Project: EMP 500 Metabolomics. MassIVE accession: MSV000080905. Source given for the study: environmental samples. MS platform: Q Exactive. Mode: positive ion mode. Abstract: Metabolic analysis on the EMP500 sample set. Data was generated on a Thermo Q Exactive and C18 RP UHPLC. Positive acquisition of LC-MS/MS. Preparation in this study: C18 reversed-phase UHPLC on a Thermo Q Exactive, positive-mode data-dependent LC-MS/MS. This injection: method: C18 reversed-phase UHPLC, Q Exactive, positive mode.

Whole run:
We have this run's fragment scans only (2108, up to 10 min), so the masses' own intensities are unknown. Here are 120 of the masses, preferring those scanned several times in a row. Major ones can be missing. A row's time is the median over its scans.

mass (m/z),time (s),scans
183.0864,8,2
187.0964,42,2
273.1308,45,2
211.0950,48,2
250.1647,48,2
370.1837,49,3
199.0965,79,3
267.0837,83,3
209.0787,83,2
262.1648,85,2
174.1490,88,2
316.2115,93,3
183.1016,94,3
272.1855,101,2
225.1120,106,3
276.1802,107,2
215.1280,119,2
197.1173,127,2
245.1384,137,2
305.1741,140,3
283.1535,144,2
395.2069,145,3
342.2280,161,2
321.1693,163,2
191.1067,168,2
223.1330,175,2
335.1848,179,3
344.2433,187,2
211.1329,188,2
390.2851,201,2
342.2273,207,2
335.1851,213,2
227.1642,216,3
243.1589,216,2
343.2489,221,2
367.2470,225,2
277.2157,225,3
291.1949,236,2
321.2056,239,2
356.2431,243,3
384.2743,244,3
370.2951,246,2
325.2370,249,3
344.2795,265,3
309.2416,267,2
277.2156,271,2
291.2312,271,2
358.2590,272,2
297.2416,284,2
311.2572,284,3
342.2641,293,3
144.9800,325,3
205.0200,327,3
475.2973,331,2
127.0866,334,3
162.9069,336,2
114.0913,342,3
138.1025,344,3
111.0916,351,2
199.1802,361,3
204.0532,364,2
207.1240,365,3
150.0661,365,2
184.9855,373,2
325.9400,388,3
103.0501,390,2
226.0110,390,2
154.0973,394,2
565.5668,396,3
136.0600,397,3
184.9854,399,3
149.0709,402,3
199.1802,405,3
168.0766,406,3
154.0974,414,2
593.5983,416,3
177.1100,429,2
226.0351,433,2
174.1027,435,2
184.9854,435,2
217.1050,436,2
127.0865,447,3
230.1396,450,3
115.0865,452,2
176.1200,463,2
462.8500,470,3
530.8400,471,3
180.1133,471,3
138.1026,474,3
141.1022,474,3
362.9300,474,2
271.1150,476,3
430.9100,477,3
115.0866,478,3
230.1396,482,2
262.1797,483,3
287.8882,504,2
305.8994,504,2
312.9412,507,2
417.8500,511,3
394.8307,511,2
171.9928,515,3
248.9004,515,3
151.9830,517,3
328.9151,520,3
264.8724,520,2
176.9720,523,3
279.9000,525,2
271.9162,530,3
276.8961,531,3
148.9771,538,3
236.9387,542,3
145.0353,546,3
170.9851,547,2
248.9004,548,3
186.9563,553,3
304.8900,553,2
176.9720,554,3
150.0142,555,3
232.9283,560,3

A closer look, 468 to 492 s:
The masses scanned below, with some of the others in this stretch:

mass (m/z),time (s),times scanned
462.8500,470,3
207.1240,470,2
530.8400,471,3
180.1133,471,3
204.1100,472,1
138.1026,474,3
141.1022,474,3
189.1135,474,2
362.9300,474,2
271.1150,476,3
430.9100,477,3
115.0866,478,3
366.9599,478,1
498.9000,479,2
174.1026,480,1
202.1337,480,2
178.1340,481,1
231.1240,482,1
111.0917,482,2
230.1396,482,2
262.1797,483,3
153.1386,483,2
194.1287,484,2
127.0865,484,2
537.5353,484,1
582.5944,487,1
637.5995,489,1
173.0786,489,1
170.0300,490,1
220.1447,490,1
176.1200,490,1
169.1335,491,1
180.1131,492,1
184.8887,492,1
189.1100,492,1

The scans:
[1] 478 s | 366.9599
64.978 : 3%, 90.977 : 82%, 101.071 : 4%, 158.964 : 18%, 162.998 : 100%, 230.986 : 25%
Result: Likely inorganic or metal-containing ion.

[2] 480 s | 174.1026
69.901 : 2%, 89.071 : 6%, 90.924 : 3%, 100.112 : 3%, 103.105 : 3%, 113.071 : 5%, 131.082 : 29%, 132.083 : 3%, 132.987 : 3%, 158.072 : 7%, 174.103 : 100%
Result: Ion formula probably C10H12N3+. A better scan would help confirm this.

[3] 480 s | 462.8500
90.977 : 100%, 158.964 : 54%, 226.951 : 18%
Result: Likely salt cluster ion: C4H8O10Cl2Na6K+.

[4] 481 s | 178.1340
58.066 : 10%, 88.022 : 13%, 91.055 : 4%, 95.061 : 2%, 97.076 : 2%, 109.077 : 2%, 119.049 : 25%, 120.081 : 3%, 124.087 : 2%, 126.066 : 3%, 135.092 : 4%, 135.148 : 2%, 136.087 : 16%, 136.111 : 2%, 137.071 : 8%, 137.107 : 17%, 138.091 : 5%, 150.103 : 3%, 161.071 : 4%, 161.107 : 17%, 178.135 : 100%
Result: Ion formula probably C10H16N3+. The call may need more than this one scan.
Peaks: 58.066 C3H8N+ | 91.055 C7H7+ (loss of C3H9N3) | 95.061 C5H7N2+ (loss of C5H9N) | 97.076 C5H9N2+ (loss of C5H7N) | 109.077 C6H9N2+ (loss of C4H7N) | 120.081 C8H10N+ (loss of C2H6N2) | 124.087 C6H10N3+ (loss of C4H6) | 135.092 C8H11N2+ (loss of C2H5N) | 136.087 C7H10N3+ (loss of C3H6) | 136.111 C9H14N+ (loss of CH2N2) | 137.107 C8H13N2+ (loss of C2H3N) | 150.103 C8H12N3+ (loss of C2H4) | 161.107 C10H13N2+ (loss of NH3) | 178.135 C10H16N3+ precursor

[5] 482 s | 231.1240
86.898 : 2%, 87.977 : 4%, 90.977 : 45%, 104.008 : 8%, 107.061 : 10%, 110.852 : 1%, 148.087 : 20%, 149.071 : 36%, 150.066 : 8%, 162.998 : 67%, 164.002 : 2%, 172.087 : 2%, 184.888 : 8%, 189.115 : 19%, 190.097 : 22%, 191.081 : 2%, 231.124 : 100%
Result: Ion formula C12H15N4O+; adduct and structure open. A better scan would help confirm this.

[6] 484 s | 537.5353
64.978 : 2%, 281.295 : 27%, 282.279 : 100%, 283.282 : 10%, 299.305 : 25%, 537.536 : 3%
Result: Tentatively N-[2-(hexadecanoylamino)ethyl]hexadecanamide, CCCCCCCCCCCCCCCC(=O)NCCNC(=O)CCCCCCCCCCCCCCC or a related isomer (C34H68N2O2, [M+H]+). Class: Fatty Acyls.
Peaks: 281.295 C18H37N2+ | 282.279 C18H36NO+ | 299.305 C18H39N2O+ | 537.536 C34H69N2O2+ precursor

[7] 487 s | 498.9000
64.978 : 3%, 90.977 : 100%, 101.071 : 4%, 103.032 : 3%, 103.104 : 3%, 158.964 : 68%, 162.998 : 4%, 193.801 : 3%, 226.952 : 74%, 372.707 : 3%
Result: Likely salt cluster ion.

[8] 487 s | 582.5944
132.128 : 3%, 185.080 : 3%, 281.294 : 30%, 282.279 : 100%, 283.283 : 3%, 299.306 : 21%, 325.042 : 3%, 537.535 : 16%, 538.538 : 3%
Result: Tentatively N-[2-(hexadecanoylamino)ethyl]octadecanamide, CCCCCCCCCCCCCCCCCC(=O)NCCNC(=O)CCCCCCCCCCCCCCC or a related isomer (C36H72N2O2, [M+NH4]+).
Peaks: 281.294 C18H37N2+ | 282.279 C18H36NO+ | 299.306 C18H39N2O+ | 537.535 C34H69N2O2+ (loss of C2H7N)
Chance of each structure for C36H72N2O2 [M+NH4]+: N-[2-(hexadecanoylamino)ethyl]octadecanamide, CCCCCCCCCCCCCCCCCC(=O)NCCNC(=O)CCCCCCCCCCCCCCC (0.41) | something else (0.59)

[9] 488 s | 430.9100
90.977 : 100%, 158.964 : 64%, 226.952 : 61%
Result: Likely salt cluster ion.

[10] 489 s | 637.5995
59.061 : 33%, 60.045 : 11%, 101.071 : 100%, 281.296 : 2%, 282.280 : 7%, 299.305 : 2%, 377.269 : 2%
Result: Fragments with one fitting formula: 101.071 C4H9N2O+, 60.045 C2H6NO+, 59.061 C2H7N2+. Ranked ion formulas (unconfirmed): C43H77N2O+, score 0.29. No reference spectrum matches.

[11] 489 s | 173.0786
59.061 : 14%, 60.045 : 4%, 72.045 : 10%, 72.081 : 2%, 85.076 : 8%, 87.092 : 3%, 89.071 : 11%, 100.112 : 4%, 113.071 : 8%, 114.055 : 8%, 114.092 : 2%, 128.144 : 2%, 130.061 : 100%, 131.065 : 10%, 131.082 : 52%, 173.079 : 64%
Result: Fragments with one fitting formula: 114.055 C5H8NO2+, 113.071 C5H9N2O+. No formula scored well. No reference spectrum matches.

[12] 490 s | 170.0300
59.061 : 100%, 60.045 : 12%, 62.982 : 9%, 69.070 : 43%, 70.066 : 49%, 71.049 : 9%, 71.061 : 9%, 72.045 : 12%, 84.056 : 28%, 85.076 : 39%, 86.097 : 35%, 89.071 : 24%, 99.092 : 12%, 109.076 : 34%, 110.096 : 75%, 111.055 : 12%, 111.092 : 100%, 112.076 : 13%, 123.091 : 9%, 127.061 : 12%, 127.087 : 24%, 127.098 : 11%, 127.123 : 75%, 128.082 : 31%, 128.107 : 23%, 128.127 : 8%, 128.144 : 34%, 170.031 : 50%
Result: No formula scored well. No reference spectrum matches.

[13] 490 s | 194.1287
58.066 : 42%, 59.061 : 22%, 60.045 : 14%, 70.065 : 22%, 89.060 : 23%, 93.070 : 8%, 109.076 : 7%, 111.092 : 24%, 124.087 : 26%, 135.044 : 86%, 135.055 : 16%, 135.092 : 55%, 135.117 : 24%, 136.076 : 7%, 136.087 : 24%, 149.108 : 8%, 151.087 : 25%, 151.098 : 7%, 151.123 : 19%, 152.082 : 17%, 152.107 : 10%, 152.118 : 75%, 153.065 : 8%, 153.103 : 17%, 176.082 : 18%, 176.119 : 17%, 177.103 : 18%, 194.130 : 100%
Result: Likely formula C10H15N3O ([M+H]+, ion C10H16N3O+).
Peaks: 58.066 C3H8N+ | 59.061 C2H7N2+ | 60.045 C2H6NO+ | 70.065 C4H8N+ | 93.070 C7H9+ | 109.076 C6H9N2+ (loss of C4H7NO) | 111.092 C6H11N2+ (loss of C4H5NO) | 124.087 C6H10N3+ (loss of C4H6O) | 135.055 C7H7N2O+ (loss of C3H9N) | 135.092 C8H11N2+ (loss of C2H5NO) | 136.076 C8H10NO+ (loss of C2H6N2) | 136.087 C7H10N3+ (loss of C3H6O) | 149.108 C9H13N2+ (loss of CH3NO) | 151.087 C8H11N2O+ (loss of C2H5N) | 151.123 C9H15N2+ (loss of HNCO) | 152.082 C7H10N3O+ (loss of C3H6) | 152.107 C9H14NO+ (loss of CH2N2) | 152.118 C8H14N3+ (loss of C2H2O) | 153.103 C8H13N2O+ (loss of C2H3N) | 176.119 C10H14N3+ (loss of H2O) | 177.103 C10H13N2O+ (loss of NH3) | 194.130 C10H16N3O+ precursor

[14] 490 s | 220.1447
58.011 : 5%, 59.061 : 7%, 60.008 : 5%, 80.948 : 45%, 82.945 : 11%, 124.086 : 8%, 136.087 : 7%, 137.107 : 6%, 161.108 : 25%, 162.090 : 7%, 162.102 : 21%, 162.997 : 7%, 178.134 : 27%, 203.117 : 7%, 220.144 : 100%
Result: Ion formula probably C12H18N3O+. Another ion of the same compound would help confirm this.
Peaks: 59.061 C2H7N2+ | 124.086 C6H10N3+ (loss of C6H8O) | 136.087 C7H10N3+ (loss of C5H8O) | 137.107 C8H13N2+ (loss of C4H5NO) | 161.108 C10H13N2+ (loss of C2H5NO) | 162.090 C10H12NO+ (loss of C2H6N2) | 162.102 C9H12N3+ (loss of C3H6O) | 178.134 C10H16N3+ (loss of C2H2O) | 203.117 C12H15N2O+ (loss of NH3) | 220.144 C12H18N3O+ precursor

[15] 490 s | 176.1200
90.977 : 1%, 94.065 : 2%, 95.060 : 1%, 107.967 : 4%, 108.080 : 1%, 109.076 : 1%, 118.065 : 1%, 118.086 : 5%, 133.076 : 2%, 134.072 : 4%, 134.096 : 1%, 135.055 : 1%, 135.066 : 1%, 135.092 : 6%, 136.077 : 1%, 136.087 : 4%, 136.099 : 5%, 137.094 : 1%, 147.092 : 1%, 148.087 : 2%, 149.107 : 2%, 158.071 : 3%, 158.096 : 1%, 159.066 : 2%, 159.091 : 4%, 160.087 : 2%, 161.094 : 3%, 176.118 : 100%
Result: Ion formula probably C10H14N3+.
Peaks: 94.065 C6H8N+ (loss of C4H6N2) | 95.060 C5H7N2+ (loss of C5H7N) | 108.080 C7H10N+ (loss of C3H4N2) | 109.076 C6H9N2+ (loss of C4H5N) | 118.065 C8H8N+ (loss of C2H6N2) | 133.076 C8H9N2+ (loss of C2H5N) | 134.072 C7H8N3+ (loss of C3H6) | 134.096 C9H12N+ (loss of CH2N2) | 135.092 C8H11N2+ (loss of C2H3N) | 136.087 C7H10N3+ (loss of C3H4) | 136.099 C8H12N2+• | 137.094 C7H11N3+• | 147.092 C9H11N2+ (loss of CH3N) | 148.087 C8H10N3+ (loss of C2H4) | 149.107 C9H13N2+ (loss of HCN) | 159.091 C10H11N2+ (loss of NH3) | 160.087 C9H10N3+ (loss of CH4) | 161.094 C9H11N3+• | 176.118 C10H14N3+ precursor

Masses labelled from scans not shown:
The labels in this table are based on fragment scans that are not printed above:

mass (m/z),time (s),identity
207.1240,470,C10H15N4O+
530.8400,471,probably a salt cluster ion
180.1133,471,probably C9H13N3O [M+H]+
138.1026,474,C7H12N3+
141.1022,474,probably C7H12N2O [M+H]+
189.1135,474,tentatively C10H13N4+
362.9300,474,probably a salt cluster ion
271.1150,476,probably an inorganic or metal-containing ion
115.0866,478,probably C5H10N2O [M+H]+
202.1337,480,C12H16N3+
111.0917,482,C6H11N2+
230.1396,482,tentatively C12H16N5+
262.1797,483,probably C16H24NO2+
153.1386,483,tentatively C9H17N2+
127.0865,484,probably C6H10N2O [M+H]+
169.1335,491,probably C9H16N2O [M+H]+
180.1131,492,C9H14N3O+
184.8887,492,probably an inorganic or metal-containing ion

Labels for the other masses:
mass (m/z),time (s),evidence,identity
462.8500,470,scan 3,probably a salt cluster ion
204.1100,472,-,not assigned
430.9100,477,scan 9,probably a salt cluster ion
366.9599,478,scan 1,probably an inorganic or metal-containing ion
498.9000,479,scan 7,probably a salt cluster ion
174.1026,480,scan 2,tentatively C10H12N3+
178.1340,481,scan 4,tentatively C10H16N3+
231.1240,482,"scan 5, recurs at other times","probably C12H15N4O+ (perhaps background, or a peak's tail)"
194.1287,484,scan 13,probably C10H15N3O [M+H]+
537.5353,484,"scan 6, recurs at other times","tentatively N-[2-(hexadecanoylamino)ethyl]hexadecanamide or an isomer, C34H68N2O2 [M+H]+, usually a lab contaminant (perhaps background, or a peak's tail)"
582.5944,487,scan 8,"tentatively N-[2-(hexadecanoylamino)ethyl]octadecanamide or an isomer, C36H72N2O2 [M+NH4]+, usually a lab contaminant"
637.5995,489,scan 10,not assigned
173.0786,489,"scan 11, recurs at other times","not assigned (perhaps background, or a peak's tail)"
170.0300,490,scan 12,not assigned
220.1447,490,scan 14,tentatively C12H18N3O+
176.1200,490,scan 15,tentatively C10H14N3+
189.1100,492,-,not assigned